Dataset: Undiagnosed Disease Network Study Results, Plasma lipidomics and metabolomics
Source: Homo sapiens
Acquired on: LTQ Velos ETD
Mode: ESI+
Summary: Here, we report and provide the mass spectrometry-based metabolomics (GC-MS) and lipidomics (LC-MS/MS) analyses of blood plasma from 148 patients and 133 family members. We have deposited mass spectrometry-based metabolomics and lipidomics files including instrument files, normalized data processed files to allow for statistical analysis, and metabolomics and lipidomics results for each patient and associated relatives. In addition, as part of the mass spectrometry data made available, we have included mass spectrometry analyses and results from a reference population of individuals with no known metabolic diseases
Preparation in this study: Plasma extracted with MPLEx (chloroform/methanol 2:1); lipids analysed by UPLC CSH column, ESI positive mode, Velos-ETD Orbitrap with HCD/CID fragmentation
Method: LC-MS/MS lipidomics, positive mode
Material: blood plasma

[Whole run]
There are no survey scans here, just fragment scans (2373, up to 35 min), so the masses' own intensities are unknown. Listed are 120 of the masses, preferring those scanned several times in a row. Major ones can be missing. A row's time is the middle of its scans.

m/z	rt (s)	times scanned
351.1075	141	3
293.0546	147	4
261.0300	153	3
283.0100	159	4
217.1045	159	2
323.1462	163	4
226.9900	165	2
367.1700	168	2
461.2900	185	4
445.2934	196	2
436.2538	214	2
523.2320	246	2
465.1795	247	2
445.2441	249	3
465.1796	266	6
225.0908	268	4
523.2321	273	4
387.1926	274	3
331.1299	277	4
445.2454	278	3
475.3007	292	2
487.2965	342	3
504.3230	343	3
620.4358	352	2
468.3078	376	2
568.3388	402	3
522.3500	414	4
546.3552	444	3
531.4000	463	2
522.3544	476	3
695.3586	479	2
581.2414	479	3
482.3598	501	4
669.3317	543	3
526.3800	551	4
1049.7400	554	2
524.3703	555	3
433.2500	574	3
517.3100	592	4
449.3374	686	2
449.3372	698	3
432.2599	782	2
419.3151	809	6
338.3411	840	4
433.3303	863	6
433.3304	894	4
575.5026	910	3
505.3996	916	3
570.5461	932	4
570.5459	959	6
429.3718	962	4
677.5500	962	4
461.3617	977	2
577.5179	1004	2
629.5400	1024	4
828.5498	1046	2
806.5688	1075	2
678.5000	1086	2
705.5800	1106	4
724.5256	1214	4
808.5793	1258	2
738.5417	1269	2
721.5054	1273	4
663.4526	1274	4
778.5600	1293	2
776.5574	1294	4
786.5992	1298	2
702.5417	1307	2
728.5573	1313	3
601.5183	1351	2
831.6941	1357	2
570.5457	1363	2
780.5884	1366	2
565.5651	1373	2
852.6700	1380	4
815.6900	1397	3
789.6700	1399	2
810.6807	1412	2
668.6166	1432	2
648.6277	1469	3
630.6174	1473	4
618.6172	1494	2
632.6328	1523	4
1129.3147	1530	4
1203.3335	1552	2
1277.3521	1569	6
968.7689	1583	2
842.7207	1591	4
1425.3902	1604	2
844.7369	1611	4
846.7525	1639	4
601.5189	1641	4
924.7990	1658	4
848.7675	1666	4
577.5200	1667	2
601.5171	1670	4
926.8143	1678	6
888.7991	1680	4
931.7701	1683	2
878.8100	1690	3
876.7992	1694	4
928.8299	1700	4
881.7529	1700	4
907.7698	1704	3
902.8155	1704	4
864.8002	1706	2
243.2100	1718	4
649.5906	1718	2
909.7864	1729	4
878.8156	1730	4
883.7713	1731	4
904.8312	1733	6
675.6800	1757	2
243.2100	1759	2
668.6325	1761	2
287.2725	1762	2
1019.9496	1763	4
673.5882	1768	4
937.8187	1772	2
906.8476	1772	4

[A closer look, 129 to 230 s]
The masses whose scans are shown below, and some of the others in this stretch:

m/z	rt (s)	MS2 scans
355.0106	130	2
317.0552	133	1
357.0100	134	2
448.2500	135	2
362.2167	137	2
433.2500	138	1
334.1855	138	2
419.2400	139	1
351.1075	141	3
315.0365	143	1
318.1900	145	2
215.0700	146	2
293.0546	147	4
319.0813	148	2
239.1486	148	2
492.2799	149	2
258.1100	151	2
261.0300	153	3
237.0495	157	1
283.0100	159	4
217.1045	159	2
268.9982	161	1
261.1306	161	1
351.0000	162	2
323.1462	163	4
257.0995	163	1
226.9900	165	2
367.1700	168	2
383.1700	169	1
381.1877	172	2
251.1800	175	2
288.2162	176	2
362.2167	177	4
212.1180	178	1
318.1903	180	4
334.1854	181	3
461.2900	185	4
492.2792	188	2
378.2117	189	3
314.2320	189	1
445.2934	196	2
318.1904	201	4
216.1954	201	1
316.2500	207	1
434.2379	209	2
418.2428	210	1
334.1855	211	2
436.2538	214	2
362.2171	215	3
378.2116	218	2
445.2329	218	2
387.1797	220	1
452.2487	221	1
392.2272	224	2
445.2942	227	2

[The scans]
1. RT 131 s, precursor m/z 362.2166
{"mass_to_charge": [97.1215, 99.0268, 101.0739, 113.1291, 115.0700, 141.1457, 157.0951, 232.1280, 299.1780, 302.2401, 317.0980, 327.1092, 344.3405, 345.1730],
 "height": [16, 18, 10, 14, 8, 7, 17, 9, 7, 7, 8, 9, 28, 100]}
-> Ion formula C17H32NO7+; adduct and structure open. A better scan would help confirm this. Much of the strong signal is not assigned to this ion.

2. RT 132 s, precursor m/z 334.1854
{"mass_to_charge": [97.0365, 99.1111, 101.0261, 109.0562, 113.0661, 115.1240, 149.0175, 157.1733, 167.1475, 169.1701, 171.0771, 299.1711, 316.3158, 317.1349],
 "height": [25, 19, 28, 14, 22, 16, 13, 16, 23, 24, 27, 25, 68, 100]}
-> Ion formula C15H28NO7+; adduct and structure open. A better scan would help confirm this. Much of the strong signal is not assigned to this ion.

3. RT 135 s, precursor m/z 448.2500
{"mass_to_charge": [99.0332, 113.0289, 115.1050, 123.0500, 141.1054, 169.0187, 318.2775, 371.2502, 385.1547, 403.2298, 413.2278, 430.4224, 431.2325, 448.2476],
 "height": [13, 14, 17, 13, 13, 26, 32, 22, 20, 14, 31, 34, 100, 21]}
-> Precursor loses CH3NO to 403.2298. No formula scored well. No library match.

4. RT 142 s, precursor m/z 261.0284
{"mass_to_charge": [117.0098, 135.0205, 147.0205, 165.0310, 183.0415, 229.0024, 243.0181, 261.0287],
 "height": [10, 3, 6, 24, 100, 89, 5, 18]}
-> Reads as calcium adduct ion (CaC8H13O7+).

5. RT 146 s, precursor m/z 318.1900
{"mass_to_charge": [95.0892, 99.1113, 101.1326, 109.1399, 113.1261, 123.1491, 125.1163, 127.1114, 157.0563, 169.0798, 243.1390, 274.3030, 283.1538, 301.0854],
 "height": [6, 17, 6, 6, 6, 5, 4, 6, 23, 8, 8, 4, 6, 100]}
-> Ion formula C15H28NO6+; adduct and structure open. A better scan would help confirm this. Much of the strong signal is not assigned to this ion.

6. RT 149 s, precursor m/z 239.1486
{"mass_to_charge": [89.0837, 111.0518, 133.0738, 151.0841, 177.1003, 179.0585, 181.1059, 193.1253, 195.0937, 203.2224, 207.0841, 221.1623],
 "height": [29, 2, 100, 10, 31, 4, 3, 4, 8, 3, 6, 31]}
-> Ion formula C10H23O6+; adduct and structure open. A better scan would help confirm this. Much of the strong signal is not assigned to this ion.

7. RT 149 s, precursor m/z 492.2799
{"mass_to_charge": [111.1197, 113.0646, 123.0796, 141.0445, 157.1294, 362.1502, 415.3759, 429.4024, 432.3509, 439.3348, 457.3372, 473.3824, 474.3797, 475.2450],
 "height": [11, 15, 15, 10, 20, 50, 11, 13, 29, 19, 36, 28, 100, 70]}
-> Ion formula C23H42NO10+; adduct and structure open. A better scan would help confirm this.

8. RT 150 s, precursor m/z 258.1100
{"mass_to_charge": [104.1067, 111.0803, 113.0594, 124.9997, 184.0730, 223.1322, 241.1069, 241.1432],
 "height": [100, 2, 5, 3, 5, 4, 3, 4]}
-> Fragments with one fitting formula: 104.1067 C5H14NO+. Ranked ion formulas (unconfirmed): C8H21NO6P+ 0.48; C10H21KNO4+ 0.08. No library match.

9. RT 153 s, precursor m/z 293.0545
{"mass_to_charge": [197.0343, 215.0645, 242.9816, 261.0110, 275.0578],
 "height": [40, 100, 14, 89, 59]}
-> Reads as inorganic or metal-containing ion. A better scan would help confirm this.

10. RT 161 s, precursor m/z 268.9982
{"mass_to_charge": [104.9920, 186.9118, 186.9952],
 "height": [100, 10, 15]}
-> Reads as salt cluster ion (C6H9O6Na4+).

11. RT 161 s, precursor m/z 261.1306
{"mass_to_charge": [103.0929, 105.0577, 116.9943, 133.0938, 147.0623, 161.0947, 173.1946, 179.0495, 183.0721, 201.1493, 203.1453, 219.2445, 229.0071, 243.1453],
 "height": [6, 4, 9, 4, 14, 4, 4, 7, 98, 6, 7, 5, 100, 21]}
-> Ion formula C10H22NaO6+; adduct and structure open. This ion alone may not settle the call.

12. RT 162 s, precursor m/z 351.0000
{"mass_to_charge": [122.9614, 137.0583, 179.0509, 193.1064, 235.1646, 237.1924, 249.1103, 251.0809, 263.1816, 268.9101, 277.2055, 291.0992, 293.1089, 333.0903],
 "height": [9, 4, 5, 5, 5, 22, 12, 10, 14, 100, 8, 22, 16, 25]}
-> Reads as salt cluster ion (C8H12O8Na5+). A better scan would help confirm this.

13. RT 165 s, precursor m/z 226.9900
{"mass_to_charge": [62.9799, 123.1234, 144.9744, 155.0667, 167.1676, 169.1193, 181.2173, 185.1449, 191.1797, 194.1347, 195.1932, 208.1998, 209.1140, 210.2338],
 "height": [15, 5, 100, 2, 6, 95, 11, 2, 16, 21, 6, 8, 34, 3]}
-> Reads as inorganic or metal-containing ion. A better scan would help confirm this.

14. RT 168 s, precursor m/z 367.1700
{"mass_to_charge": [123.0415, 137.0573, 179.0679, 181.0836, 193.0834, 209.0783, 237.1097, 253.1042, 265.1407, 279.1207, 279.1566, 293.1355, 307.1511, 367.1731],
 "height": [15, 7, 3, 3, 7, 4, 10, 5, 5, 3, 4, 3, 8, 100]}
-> C17H28NaO7+; most likely C17H28O7 as [M+Na]+. No structure assigned.
Peak assignments:
123.0415 = C5H8NaO2+
137.0573 = C6H10NaO2+
179.0679 = C8H12NaO3+
181.0836 = C8H14NaO3+
193.0834 = C9H14NaO3+
209.0783 = C9H14NaO4+
237.1097 = C11H18NaO4+
253.1042 = C11H18NaO5+
265.1407 = C13H22NaO4+
279.1207 = C13H20NaO5+
279.1566 = C14H24NaO4+
293.1355 = C14H22NaO5+
307.1511 = C15H24NaO5+
367.1731 = C17H28NaO7+ precursor

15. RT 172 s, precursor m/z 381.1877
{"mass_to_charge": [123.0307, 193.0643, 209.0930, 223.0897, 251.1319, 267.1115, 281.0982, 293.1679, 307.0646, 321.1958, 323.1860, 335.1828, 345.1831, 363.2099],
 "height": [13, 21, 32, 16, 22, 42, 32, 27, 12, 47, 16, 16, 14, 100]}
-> Ion formula probably C18H30NaO7+. A better scan would help confirm this. Much of the strong signal is not assigned to this ion.

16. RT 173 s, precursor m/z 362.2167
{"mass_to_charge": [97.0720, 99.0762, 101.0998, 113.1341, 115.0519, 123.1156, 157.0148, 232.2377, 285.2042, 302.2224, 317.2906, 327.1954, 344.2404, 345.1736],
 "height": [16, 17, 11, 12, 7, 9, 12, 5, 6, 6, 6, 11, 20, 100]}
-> Ion formula C17H32NO7+; adduct and structure open. A better scan would help confirm this.

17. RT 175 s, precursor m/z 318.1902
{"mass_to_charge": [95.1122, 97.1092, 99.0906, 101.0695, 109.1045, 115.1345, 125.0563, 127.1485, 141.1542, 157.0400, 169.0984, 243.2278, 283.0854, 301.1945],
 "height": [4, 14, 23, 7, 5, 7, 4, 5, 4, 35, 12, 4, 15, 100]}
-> Ion formula C15H28NO6+; adduct and structure open. A better scan would help confirm this. Much of the strong signal is not assigned to this ion.

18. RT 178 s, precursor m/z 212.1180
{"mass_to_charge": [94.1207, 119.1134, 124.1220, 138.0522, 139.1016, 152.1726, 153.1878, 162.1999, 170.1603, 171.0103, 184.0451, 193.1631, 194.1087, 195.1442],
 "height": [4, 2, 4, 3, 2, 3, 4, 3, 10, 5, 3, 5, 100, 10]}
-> Ion formula probably C13H14N3+. A better scan would help confirm this.

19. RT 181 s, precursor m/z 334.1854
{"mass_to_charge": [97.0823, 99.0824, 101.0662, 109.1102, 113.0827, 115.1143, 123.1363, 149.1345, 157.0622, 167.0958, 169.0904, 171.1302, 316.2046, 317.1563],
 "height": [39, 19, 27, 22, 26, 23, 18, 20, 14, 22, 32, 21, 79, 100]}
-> Ion formula C15H28NO7+; adduct and structure open. A better scan would help confirm this. Much of the strong signal is not assigned to this ion.

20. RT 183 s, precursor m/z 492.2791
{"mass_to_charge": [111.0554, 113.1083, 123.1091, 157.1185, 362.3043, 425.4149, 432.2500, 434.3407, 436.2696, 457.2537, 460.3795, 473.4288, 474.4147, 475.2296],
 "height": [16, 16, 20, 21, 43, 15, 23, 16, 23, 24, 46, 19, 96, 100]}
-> Fragments with one fitting formula: 111.0554 C5H7N2O+. No formula scored well. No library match.

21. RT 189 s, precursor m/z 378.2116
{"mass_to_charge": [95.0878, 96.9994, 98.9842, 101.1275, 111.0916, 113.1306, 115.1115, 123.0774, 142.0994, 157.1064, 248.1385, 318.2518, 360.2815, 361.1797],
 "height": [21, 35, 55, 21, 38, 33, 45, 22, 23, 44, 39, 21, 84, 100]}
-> Fragments with one fitting formula: 115.1115 C7H15O+, 111.0916 C6H11N2+. No formula scored well. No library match.

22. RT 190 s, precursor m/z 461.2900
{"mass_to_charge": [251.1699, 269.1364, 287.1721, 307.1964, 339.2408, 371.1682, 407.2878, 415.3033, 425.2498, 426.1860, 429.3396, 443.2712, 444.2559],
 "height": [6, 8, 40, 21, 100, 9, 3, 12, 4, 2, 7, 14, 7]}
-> Ion formula C27H41O6+; adduct and structure open. A better scan would help confirm this. Much of the strong signal is not assigned to this ion.

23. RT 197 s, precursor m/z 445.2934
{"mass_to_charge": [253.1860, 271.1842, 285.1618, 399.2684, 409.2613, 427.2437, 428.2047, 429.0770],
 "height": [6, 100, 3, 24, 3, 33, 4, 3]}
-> Ion formula C27H41O5+; adduct and structure open. A better scan would help confirm this. Much of the strong signal is not assigned to this ion.

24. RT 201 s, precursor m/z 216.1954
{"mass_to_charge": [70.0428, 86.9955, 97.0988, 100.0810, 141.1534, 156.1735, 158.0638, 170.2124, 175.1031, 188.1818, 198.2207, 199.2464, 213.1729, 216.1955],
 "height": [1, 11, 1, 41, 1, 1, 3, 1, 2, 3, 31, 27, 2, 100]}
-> Ion formula probably C12H26NO2+. A better scan would help confirm this.

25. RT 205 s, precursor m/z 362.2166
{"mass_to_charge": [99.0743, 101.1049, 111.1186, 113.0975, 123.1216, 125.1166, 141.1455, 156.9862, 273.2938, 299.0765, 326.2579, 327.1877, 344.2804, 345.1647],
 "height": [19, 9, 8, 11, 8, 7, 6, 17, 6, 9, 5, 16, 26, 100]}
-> Ion formula C17H32NO7+; adduct and structure open. A better scan would help confirm this. Much of the strong signal is not assigned to this ion.

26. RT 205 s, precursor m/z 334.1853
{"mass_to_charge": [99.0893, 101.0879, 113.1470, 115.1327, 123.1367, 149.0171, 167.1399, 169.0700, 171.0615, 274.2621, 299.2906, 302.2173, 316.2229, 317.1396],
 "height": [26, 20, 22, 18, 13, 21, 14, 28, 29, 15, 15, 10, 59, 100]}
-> Ion formula C15H28NO7+; adduct and structure open. A better scan would help confirm this. Much of the strong signal is not assigned to this ion.

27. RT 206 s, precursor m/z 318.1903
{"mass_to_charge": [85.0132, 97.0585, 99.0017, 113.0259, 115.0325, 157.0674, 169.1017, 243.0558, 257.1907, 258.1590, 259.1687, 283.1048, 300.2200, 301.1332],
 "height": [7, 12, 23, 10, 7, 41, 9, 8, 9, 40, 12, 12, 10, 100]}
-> Ion formula C15H28NO6+; adduct and structure open. A better scan would help confirm this.

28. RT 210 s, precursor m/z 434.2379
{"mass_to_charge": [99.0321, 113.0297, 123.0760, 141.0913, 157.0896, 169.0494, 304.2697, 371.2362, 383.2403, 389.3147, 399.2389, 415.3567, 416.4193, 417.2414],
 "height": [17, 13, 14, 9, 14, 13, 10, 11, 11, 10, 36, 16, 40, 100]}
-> Ion formula probably C20H36NO9+. A better scan would help confirm this. Much of the strong signal is not assigned to this ion.

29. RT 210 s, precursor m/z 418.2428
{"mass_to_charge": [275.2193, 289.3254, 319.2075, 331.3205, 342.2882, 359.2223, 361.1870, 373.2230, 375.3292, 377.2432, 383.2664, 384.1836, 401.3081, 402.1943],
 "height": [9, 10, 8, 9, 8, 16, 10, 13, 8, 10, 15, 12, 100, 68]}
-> Ion formula C20H36NO8+; adduct and structure open. A better scan would help confirm this. Much of the strong signal is not assigned to this ion.

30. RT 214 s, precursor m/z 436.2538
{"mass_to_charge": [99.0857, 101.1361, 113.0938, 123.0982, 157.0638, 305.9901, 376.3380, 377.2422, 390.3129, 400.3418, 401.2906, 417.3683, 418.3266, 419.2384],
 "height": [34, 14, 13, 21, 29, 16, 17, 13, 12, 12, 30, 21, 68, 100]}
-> Ion formula probably C20H38NO9+. A better scan would help confirm this.

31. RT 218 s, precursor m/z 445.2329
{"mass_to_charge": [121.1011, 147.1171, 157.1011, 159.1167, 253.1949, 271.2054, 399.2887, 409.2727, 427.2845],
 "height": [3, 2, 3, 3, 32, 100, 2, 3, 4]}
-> Ion formula probably C24H33N2O6+. A better scan would help confirm this.
Peak assignments:
253.1949 = C19H25+
271.2054 = C19H27O+

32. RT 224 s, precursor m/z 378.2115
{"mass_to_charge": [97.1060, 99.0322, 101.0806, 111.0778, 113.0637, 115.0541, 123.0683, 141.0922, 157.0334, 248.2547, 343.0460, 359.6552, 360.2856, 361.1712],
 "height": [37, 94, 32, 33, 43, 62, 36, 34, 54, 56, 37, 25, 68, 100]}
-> Ion formula probably C17H32NO8+.

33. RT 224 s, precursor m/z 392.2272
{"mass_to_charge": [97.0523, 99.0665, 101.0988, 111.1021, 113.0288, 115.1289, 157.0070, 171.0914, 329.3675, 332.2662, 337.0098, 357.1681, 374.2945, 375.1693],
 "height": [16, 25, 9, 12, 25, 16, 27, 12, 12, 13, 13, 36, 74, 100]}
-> Fragments with one fitting formula: 171.0914 C11H11N2+, 99.0665 C3H7N4+. No formula scored well. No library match.

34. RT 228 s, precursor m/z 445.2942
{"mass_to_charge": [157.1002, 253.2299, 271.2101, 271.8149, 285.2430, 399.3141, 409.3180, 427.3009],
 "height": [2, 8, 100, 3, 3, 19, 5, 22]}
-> Ion formula C27H41O5+; adduct and structure open. A better scan would help confirm this. Much of the strong signal is not assigned to this ion.

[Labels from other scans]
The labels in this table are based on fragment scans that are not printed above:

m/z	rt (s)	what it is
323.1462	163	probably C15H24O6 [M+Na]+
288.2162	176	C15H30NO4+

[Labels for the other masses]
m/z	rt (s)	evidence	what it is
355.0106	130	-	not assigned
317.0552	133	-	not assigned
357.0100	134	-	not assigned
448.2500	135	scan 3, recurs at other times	not assigned (perhaps background, or a peak's tail)
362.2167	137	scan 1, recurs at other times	probably C17H32NO7+ (the spectrum may be mixed) (perhaps background, or a peak's tail)
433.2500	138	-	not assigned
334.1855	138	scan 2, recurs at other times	probably C15H28NO7+ (the spectrum may be mixed) (perhaps background, or a peak's tail)
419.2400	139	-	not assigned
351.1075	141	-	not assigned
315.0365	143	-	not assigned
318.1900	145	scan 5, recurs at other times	probably C15H28NO6+ (the spectrum may be mixed) (perhaps background, or a peak's tail)
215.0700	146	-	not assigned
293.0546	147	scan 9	probably an inorganic or metal-containing ion
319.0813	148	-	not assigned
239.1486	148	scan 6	probably C10H23O6+ (the spectrum may be mixed)
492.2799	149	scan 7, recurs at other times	probably C23H42NO10+ (perhaps background, or a peak's tail)
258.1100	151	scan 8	not assigned
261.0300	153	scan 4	probably a calcium adduct ion
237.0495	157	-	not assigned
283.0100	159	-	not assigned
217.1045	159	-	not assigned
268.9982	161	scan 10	probably a salt cluster ion
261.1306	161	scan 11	probably C10H22NaO6+
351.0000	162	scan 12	probably a salt cluster ion
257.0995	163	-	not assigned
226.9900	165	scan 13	probably an inorganic or metal-containing ion
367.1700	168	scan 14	probably C17H28O7 [M+Na]+
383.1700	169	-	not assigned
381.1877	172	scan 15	tentatively C18H30NaO7+ (the spectrum may be mixed)
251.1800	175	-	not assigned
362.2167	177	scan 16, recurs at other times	probably C17H32NO7+ (perhaps background, or a peak's tail)
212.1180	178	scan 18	tentatively C13H14N3+
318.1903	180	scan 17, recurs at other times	probably C15H28NO6+ (the spectrum may be mixed) (perhaps background, or a peak's tail)
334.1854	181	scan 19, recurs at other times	probably C15H28NO7+ (the spectrum may be mixed) (perhaps background, or a peak's tail)
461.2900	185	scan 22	probably C27H41O6+ (the spectrum may be mixed)
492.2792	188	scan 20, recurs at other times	not assigned (perhaps background, or a peak's tail)
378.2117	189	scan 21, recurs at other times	not assigned (perhaps background, or a peak's tail)
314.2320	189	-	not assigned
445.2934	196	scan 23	probably C27H41O5+ (the spectrum may be mixed)
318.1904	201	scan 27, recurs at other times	probably C15H28NO6+ (perhaps background, or a peak's tail)
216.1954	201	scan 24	tentatively C12H26NO2+
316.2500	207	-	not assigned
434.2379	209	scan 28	tentatively C20H36NO9+ (the spectrum may be mixed)
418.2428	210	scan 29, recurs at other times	probably C20H36NO8+ (the spectrum may be mixed) (perhaps background, or a peak's tail)
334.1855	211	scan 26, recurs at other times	probably C15H28NO7+ (the spectrum may be mixed) (perhaps background, or a peak's tail)
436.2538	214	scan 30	tentatively C20H38NO9+
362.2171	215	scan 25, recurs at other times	probably C17H32NO7+ (the spectrum may be mixed) (perhaps background, or a peak's tail)
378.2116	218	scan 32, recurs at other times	tentatively C17H32NO8+ (perhaps background, or a peak's tail)
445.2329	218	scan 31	tentatively C24H33N2O6+
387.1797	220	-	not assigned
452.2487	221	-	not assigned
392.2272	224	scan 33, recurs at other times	not assigned (perhaps background, or a peak's tail)
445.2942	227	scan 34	probably C27H41O5+ (the spectrum may be mixed)